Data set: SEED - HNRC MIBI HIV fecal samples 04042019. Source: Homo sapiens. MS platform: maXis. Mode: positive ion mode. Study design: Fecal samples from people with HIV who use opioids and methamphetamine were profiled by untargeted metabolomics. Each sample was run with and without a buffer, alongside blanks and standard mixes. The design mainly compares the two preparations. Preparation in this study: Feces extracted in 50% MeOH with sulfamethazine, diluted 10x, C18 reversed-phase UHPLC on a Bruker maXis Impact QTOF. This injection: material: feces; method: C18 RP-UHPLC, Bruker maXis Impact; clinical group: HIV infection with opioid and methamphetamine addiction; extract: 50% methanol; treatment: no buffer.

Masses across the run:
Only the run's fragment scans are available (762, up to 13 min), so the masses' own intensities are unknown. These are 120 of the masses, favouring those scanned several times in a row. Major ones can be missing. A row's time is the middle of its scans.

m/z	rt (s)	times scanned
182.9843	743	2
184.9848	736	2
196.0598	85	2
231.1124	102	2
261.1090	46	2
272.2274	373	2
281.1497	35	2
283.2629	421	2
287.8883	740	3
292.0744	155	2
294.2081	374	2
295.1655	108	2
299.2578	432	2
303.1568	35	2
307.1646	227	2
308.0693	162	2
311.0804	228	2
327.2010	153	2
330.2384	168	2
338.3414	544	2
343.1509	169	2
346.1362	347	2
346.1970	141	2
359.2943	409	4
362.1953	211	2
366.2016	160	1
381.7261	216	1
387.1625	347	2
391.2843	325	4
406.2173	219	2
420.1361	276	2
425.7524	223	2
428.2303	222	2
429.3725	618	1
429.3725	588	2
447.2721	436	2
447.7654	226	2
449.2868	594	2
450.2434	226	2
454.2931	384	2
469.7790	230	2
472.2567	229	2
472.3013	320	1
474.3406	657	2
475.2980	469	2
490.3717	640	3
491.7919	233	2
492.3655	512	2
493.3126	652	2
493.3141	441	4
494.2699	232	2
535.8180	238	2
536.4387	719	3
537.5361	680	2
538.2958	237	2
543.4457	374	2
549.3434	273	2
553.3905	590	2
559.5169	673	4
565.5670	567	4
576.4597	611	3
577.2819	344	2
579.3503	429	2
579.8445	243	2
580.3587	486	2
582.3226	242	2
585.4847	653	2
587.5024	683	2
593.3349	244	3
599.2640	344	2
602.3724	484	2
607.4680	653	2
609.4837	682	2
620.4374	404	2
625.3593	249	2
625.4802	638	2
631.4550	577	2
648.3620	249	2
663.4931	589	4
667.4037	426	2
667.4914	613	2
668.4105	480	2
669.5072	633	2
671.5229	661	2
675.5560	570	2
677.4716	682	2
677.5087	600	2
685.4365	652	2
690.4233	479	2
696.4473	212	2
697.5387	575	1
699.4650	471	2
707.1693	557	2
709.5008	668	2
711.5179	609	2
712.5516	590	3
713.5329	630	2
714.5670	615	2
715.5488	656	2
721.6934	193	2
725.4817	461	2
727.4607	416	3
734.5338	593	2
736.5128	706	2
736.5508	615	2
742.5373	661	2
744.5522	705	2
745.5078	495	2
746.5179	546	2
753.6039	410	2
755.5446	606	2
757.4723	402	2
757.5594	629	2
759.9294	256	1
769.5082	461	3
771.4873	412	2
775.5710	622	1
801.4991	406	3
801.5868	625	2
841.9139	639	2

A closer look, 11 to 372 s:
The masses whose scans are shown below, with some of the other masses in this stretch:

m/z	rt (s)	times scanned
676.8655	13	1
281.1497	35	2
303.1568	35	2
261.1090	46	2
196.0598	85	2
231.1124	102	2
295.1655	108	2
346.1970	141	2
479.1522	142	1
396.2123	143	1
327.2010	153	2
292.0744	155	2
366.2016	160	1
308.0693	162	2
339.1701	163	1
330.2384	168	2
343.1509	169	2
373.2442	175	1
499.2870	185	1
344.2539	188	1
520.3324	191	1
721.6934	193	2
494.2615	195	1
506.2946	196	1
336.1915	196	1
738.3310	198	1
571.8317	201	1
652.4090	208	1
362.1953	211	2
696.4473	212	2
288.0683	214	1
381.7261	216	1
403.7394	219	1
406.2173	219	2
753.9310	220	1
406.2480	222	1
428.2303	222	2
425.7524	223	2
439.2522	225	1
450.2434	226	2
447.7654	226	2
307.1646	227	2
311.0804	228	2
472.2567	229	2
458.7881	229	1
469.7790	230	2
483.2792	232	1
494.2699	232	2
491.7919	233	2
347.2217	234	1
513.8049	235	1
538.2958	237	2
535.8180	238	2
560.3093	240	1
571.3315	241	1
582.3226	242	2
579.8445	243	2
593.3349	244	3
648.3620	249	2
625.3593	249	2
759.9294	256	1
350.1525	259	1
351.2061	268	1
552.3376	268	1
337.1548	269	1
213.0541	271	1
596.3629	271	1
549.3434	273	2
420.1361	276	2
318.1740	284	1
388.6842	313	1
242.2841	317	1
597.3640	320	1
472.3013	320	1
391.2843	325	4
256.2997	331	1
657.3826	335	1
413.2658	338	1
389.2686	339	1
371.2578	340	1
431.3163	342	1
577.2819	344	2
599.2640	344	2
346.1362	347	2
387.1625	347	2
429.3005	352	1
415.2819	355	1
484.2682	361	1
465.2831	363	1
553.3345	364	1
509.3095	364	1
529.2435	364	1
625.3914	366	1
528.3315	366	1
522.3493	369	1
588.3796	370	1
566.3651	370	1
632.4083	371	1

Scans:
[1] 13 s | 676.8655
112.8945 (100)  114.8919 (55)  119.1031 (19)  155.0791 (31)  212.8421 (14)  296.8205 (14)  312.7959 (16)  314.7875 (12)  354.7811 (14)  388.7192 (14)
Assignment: Likely inorganic or metal-containing ion.

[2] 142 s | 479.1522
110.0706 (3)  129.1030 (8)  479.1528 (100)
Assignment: Tentative composition C22H28ClN4O4S+. Another ion of the same compound would help confirm this.

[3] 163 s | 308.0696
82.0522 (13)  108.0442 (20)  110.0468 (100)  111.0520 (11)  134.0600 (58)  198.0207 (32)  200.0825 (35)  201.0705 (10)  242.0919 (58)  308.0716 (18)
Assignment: [M+H]+ of C13H13N3O4S; best candidate, uncertain: N-[4-[(3-hydroxy-2-pyridinyl)sulfamoyl]phenyl]acetamide, CC(=O)Nc1ccc(S(=O)(=O)Nc2ncccc2O)cc1. Class: Benzene and substituted derivatives.
Candidates for C13H13N3O4S [M+H]+, with the chance of each: N-[4-[(3-hydroxy-2-pyridinyl)sulfamoyl]phenyl]acetamide, CC(=O)Nc1ccc(S(=O)(=O)Nc2ncccc2O)cc1 0.63; N-[4-[(5-hydroxy-2-pyridinyl)sulfamoyl]phenyl]acetamide, CC(=O)Nc1ccc(S(=O)(=O)Nc2ccc(O)cn2)cc1 0.08; something else 0.29
Annotated peaks: 108.0442: C6H6NO+; 110.0468: C5H6N2O+•; 134.0600: C8H8NO+; 198.0207: C8H8NO3S+; 242.0919: C13H12N3O2+ (loss of H2O2S); 308.0716: precursor

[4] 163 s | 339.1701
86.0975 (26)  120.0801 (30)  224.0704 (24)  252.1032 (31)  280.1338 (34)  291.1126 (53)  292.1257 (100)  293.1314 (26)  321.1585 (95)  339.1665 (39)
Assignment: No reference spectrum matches. No formula scored well. Precursor loses H2O to 321.1585. Low-mass fragments fit 120.0801 C8H10N+. Commonly read as 120.0801 (phenylalanine immonium), though other structures fit.

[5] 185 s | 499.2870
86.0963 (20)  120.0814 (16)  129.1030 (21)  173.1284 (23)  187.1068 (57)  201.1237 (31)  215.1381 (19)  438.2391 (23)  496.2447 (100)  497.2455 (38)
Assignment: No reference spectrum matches. No formula scored well. Low-mass fragments fit 86.0963 C5H12N+. Commonly read as 86.0963 (leucine or isoleucine immonium), though other structures fit.

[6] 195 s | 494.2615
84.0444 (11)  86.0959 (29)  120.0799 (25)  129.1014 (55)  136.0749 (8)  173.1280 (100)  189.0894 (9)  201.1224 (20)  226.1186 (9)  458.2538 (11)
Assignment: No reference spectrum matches. No formula scored well. Low-mass fragments fit 120.0799 C8H10N+, 86.0959 C5H12N+, 84.0444 C4H6NO+. Commonly read as 120.0799 (phenylalanine immonium), 86.0959 (leucine or isoleucine immonium), though other structures fit.

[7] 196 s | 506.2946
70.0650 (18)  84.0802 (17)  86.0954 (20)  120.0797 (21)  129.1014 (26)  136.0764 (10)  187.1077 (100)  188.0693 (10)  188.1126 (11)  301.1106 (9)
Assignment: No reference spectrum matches. No formula scored well. Low-mass fragments fit 120.0797 C8H10N+, 86.0954 C5H12N+, 84.0802 C5H10N+, 70.0650 C4H8N+. Commonly read as 120.0797 (phenylalanine immonium), 86.0954 (leucine or isoleucine immonium), 84.0802 (lysine or pipecolate immonium), though other structures fit.

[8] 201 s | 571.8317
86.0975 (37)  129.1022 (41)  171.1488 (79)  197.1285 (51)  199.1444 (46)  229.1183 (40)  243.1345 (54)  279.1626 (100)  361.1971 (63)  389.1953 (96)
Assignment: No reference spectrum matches. No formula scored well. Low-mass fragments fit 171.1488 C9H19N2O+, 129.1022 C6H13N2O+.

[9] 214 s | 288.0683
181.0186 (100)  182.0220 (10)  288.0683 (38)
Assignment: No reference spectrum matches. Ranked ion formulas (unconfirmed): C15H14NO3S+, score 0.77. If right, neutral C15H13NO3S, [M+H]+.

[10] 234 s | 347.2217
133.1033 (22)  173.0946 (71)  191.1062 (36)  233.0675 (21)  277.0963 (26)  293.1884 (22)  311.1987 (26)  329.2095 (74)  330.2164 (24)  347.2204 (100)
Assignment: Composition C21H31O4+; not identified further.
Annotated peaks: 173.0946: C12H13O+; 191.1062: C12H15O2+; 293.1884: C21H25O+ (loss of 3 H2O); 311.1987: C21H27O2+ (loss of 2 H2O); 329.2095: C21H29O3+ (loss of H2O); 330.2164: C21H30O3+•; 347.2204: precursor

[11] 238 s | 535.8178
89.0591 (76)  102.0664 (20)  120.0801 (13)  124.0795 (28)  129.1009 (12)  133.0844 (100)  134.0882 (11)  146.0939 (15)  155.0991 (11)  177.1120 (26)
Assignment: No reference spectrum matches. No formula scored well. Low-mass fragments fit 120.0801 C8H10N+, 89.0591 C4H9O2+. Commonly read as 89.0591 (polyethylene glycol unit), though other structures fit.

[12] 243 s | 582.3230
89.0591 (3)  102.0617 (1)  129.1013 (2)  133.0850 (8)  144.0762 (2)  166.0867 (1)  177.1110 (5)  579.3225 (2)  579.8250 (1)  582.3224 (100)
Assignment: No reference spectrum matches. No formula scored well. Low-mass fragments fit 89.0591 C4H9O2+. Commonly read as 89.0591 (polyethylene glycol unit), though other structures fit.

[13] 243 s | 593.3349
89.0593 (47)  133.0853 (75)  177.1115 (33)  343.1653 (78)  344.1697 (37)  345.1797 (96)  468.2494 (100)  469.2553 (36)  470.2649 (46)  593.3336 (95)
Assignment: Likely formula C33H44N4O6 ([M+H]+, ion C33H45N4O6+). Class: Tetrapyrroles and derivatives. This scan alone may not settle the call.
Candidates for C33H44N4O6 [M+H]+, with the chance of each: CCC1=C(C)C(=O)NC1CC1=NC(=Cc2[nH]c(CC3NC(=O)C(CC)C3C)c(C)c2CCC(=O)O)C(CCC(=O)O)=C1C (in silico) 0.10; CCC=C(C)C(Cc1[nH]c(C=C2N=C(CC3NC(=O)C(C)=C3CC)C(C)=C2CCC(=O)O)c(CCC(=O)O)c1C)NC=O 0.03; something else 0.87
Annotated peaks: 343.1653: C19H23N2O4+; 345.1797: C19H25N2O4+; 593.3336: precursor

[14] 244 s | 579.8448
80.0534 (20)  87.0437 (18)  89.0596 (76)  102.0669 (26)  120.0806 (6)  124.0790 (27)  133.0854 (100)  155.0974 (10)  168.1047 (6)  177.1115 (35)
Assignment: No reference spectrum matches. No formula scored well. Low-mass fragments fit 120.0806 C8H10N+, 89.0596 C4H9O2+, 87.0437 C4H7O2+. Commonly read as 89.0596 (polyethylene glycol unit), though other structures fit.

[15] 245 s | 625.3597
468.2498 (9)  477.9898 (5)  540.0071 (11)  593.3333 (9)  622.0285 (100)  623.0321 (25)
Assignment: Composition C34H49N4O7+; not identified further. This scan alone may not settle the call. Much of the strong signal is not assigned to this ion.

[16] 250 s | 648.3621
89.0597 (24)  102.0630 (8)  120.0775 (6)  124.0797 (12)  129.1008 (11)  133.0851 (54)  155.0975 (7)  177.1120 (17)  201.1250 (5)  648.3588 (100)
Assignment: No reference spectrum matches. No formula scored well. Low-mass fragments fit 89.0597 C4H9O2+. Commonly read as 89.0597 (polyethylene glycol unit), though other structures fit.

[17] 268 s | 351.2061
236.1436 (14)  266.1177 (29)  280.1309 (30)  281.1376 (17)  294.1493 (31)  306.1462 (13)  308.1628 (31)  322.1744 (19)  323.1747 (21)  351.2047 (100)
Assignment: Tentative: vinpocetine (C22H26N2O2, [M+H]+), O=C(OCC)C1=CC2(CC)CCCN3CCc4c(n1c1ccccc41)C32, or a close isomer. Compound class: Alkaloids and derivatives / Eburnan-type alkaloids.
Annotated peaks: 236.1436: C17H18N+; 266.1177: C17H16NO2+ (loss of C5H11N); 280.1309: C18H18NO2+ (loss of C4H9N); 294.1493: C19H20NO2+ (loss of C3H7N); 306.1462: C20H20NO2+ (loss of C2H7N); 308.1628: C20H22NO2+ (loss of C2H5N); 323.1747: C20H23N2O2+ (loss of C2H4); 351.2047: precursor

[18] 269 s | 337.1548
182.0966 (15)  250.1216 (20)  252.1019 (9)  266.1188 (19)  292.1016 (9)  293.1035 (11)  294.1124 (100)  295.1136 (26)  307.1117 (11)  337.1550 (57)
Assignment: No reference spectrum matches. Ranked ion formulas (unconfirmed): C20H21N2O3+, score 0.96. If right, neutral C20H20N2O3, [M+H]+. Under C20H21N2O3+: peaks explained: 294.1124 C18H16NO3+, 252.1019 C16H14NO2+, 250.1216 C17H16NO+, 182.0966 C13H12N+.

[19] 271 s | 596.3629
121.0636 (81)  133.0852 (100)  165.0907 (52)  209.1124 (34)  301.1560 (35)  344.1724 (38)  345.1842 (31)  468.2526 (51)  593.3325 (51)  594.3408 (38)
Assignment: Composition C28H54NO12+; not identified further. Class: Phenol ethers.
Annotated peaks: 121.0636: C8H9O+; 133.0852: C6H13O3+; 165.0907: C10H13O2+; 301.1560: C22H21O+

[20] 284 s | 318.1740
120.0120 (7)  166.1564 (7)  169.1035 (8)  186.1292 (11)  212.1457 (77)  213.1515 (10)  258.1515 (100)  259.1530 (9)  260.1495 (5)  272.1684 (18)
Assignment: Likely formula C15H27NO4S ([M+H]+, ion C15H28NO4S+). Class: Carboxylic acids and derivatives.
Annotated peaks: 169.1035: C10H17S+; 212.1457: C12H22NS+; 258.1515: C13H24NO2S+ (loss of C2H4O2); 272.1684: C14H26NO2S+ (loss of CH2O2)

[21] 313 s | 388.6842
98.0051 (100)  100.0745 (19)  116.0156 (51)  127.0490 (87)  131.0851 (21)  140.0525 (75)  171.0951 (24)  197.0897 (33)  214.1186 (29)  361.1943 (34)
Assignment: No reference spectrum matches. No formula scored well. Low-mass fragments fit 131.0851 C10H11+, 127.0490 C5H7N2O2+.

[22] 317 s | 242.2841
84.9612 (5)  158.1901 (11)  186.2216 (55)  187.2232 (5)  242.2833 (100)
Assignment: Composition C16H36N+; not identified further. Class: Organonitrogen compounds.
Annotated peaks: 158.1901: C10H24N+ (loss of C6H12); 186.2216: C12H28N+ (loss of C4H8); 242.2833: precursor

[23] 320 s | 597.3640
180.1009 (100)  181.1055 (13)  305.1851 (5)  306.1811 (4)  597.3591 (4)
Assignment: [M+H]+ of C33H48N4O6; best candidate, uncertain: Stercobilinogen, CCC1C(=O)NC(Cc2[nH]c(Cc3[nH]c(CC4NC(=O)C(C)C4CC)c(C)c3CCC(=O)O)c(CCC(=O)O)c2C)C1C. Class: Tetrapyrroles and derivatives.
Candidates for C33H48N4O6 [M+H]+, with the chance of each: Stercobilinogen, CCC1C(=O)NC(Cc2[nH]c(Cc3[nH]c(CC4NC(=O)C(C)C4CC)c(C)c3CCC(=O)O)c(CCC(=O)O)c2C)C1C 0.69; something else 0.31
Annotated peaks: 180.1009: C10H14NO2+; 305.1851: C17H25N2O3+; 306.1811: C16H24N3O3+; 597.3591: precursor

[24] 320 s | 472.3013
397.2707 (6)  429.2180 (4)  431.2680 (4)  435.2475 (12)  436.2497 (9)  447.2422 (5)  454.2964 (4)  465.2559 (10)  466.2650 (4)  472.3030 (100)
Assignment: Composition C26H43NNaO5+; not identified further. This scan alone may not settle the call.

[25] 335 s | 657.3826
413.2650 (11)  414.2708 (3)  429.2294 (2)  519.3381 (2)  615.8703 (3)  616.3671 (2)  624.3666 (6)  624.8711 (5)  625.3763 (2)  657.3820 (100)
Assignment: Tentative composition C32H58NaO12+. Another ion of the same compound would help confirm this.

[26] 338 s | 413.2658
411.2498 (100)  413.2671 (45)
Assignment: Tentative composition C24H38NaO4+.

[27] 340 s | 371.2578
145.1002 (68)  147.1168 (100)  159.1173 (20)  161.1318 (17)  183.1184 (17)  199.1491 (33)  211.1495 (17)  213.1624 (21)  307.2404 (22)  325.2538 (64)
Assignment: Composition C24H35O3+; not identified further. Class: Steroids and steroid derivatives. This scan alone may not settle the call.
Annotated peaks: 145.1002: C11H13+; 147.1168: C11H15+; 161.1318: C12H17+; 213.1624: C16H21+; 307.2404: C23H31+ (loss of CH2O2 + H2O)

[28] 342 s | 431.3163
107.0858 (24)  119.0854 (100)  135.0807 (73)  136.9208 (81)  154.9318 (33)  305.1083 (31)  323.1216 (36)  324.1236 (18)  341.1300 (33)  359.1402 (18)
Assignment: Tentative composition C27H43O4+. Much of the strong signal is not assigned to this ion.

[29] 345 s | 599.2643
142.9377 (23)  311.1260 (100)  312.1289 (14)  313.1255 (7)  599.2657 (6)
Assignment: Tentative composition C34H37N4O6+. The selected precursor is its M+2 isotope peak.

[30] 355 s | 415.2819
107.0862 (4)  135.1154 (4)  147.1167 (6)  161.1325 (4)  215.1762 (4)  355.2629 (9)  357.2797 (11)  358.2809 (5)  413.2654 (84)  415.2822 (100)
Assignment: Composition C24H40NaO4+; not identified further.

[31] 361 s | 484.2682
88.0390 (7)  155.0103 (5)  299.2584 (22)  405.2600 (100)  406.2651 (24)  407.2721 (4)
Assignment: Probably LPS 15:0, C21H42NO9P, as [M+H]+.
Annotated peaks: 88.0390: C3H6NO2+; 155.0103: C3H8O5P+; 299.2584: C18H35O3+

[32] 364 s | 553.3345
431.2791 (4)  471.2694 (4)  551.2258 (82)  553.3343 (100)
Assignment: Tentative composition C28H50NaO9+. Another ion of the same compound would help confirm this.

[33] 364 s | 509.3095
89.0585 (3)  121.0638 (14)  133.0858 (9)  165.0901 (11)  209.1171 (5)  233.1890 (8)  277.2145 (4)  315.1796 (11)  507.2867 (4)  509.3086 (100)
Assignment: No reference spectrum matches. No formula scored well. Low-mass fragments fit 133.0858 C6H13O3+, 89.0585 C4H9O2+. Commonly read as 133.0858 (polyethylene glycol unit), 89.0585 (polyethylene glycol unit), though other structures fit.

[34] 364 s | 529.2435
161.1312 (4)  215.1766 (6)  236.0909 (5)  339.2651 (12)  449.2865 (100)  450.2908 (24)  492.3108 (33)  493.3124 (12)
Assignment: Tentative composition C24H42NaO9S+. Another ion of the same compound would help confirm this.
Annotated peaks: 161.1312: C12H17+; 339.2651: C22H36NaO+; 449.2865: C24H42NaO6+ (loss of SO3)

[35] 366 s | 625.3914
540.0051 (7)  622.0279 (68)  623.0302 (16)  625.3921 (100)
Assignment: Tentative composition C34H57O10+. The call may need more than this one scan.

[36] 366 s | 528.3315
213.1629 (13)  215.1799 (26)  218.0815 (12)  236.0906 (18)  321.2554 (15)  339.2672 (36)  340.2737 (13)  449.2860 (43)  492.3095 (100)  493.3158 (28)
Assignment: Likely formula C31H45NO6 ([M+H]+, ion C31H46NO6+). Class: Steroids and steroid derivatives.
Candidates for C31H45NO6 [M+H]+, with the chance of each: CC(CCC(=O)Nc1ccc(O)c(C(=O)O)c1)C1CCC2C3CCC4CC(O)CCC4(C)C3CC(O)C12C (in silico) 0.18; CC(CCC(=O)Nc1ccc(O)c(C(=O)O)c1)C1CCC2C3C(O)CC4CC(O)CCC4(C)C3CCC12C 0.06; something else 0.76
Annotated peaks: 213.1629: C16H21+; 215.1799: C16H23+; 218.0815: C12H12NO3+; 236.0906: C12H14NO4+; 321.2554: C24H33+; 339.2672: C24H35O+; 340.2737: C24H36O+•; 449.2860: C26H41O6+ (loss of C5H5N); 492.3095: C31H42NO4+ (loss of 2 H2O)

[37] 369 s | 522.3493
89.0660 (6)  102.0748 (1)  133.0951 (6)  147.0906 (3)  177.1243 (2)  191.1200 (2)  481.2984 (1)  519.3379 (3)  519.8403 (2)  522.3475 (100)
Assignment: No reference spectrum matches. No formula scored well. Low-mass fragments fit 147.0906 C9H11N2+.

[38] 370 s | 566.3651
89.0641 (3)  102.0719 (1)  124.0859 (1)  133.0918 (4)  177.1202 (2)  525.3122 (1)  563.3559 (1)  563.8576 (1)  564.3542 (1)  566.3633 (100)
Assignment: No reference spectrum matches. No formula scored well. Low-mass fragments fit 124.0859 C6H10N3+.

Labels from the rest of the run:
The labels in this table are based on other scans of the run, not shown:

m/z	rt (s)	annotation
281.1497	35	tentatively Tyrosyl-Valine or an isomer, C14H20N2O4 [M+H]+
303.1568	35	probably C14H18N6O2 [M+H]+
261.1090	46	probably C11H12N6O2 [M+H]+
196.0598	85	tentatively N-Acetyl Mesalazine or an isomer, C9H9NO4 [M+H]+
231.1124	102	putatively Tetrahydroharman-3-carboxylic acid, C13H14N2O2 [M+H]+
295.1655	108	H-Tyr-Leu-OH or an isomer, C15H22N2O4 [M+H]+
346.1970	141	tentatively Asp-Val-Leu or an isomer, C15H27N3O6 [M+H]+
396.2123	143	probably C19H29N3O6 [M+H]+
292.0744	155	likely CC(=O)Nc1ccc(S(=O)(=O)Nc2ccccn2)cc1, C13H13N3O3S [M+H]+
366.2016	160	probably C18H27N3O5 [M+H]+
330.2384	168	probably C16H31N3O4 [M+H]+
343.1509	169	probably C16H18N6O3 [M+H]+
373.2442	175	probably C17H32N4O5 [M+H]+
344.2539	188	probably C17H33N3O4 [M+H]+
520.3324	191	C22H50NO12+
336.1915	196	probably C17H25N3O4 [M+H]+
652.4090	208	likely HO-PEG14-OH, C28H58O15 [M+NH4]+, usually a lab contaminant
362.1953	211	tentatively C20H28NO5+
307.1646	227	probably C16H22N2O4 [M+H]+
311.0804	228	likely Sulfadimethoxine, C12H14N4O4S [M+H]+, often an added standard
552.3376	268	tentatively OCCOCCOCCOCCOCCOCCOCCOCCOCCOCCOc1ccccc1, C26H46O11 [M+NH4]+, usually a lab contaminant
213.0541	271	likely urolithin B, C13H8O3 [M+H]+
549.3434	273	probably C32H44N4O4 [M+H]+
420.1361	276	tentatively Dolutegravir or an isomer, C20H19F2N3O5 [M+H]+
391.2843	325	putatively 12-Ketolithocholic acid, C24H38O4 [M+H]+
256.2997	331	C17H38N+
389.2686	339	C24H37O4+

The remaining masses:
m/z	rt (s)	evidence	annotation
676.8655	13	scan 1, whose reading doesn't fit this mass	unknown
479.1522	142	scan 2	tentatively C22H28ClN4O4S+
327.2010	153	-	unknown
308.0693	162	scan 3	tentatively N-[4-[(3-hydroxy-2-pyridinyl)sulfamoyl]phenyl]acetamide, C13H13N3O4S [M+H]+
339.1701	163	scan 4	unknown
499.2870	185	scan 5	unknown
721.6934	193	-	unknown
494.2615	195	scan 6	unknown
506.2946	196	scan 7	unknown
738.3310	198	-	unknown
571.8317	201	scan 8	unknown
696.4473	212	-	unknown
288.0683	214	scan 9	unknown
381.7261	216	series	likely a PEG-type polymer or detergent, one of a series with steps of C2H4O
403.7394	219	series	likely a PEG-type polymer or detergent, one of a series with steps of C2H4O
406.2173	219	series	likely a PEG-type polymer or detergent, one of a series with steps of C2H4O
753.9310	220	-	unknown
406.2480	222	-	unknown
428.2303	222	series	likely a PEG-type polymer or detergent, one of a series with steps of C2H4O
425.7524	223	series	likely a PEG-type polymer or detergent, one of a series with steps of C2H4O
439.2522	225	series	likely a PEG-type polymer or detergent, one of a series with steps of C2H4O
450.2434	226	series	likely a PEG-type polymer or detergent, one of a series with steps of C2H4O
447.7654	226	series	likely a PEG-type polymer or detergent, one of a series with steps of C2H4O
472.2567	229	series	likely a PEG-type polymer or detergent, one of a series with steps of C2H4O
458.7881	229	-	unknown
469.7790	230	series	likely a PEG-type polymer or detergent, one of a series with steps of C2H4O
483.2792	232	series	likely a PEG-type polymer or detergent, one of a series with steps of C2H4O
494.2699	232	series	likely a PEG-type polymer or detergent, one of a series with steps of C2H4O
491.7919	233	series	likely a PEG-type polymer or detergent, one of a series with steps of C2H4O
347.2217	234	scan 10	C21H31O4+
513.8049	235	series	likely a PEG-type polymer or detergent, one of a series with steps of C2H4O
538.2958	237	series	likely a PEG-type polymer or detergent, one of a series with steps of C2H4O
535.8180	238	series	likely a PEG-type polymer or detergent, one of a series with steps of C2H4O
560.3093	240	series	likely a PEG-type polymer or detergent, one of a series with steps of C2H4O
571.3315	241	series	likely a PEG-type polymer or detergent, one of a series with steps of C2H4O
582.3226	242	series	likely a PEG-type polymer or detergent, one of a series with steps of C2H4O
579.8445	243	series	likely a PEG-type polymer or detergent, one of a series with steps of C2H4O
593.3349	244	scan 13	probably C33H44N4O6 [M+H]+
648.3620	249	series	likely a PEG-type polymer or detergent, one of a series with steps of C2H4O
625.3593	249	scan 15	probably C34H49N4O7+ (the spectrum may be mixed)
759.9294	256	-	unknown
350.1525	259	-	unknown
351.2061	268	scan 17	tentatively vinpocetine or an isomer, C22H26N2O2 [M+H]+
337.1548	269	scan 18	unknown
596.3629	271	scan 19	C28H54NO12+
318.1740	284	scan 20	probably C15H27NO4S [M+H]+
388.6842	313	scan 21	unknown
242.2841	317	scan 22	C16H36N+
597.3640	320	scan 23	tentatively Stercobilinogen, C33H48N4O6 [M+H]+
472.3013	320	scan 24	probably C26H43NNaO5+
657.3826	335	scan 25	tentatively C32H58NaO12+
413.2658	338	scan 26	tentatively C24H38NaO4+
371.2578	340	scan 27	probably C24H35O3+
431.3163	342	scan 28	tentatively C27H43O4+ (the spectrum may be mixed)
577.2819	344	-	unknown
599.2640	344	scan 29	perhaps an isotope peak of C34H37N4O6+
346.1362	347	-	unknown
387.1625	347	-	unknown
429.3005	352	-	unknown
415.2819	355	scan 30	probably C24H40NaO4+
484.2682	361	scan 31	likely LPS 15:0, C21H42NO9P [M+H]+
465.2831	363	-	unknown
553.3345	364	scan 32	tentatively C28H50NaO9+
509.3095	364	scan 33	unknown
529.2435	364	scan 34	tentatively C24H42NaO9S+
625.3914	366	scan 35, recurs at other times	tentatively C34H57O10+ (perhaps background, or a peak's tail)
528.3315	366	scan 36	probably C31H45NO6 [M+H]+
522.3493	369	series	likely a PEG-type polymer or detergent, one of a series with steps of C2H4O
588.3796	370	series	likely a PEG-type polymer or detergent, one of a series with steps of C2H4O
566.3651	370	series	likely a PEG-type polymer or detergent, one of a series with steps of C2H4O
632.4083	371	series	likely a PEG-type polymer or detergent, one of a series with steps of C2H4O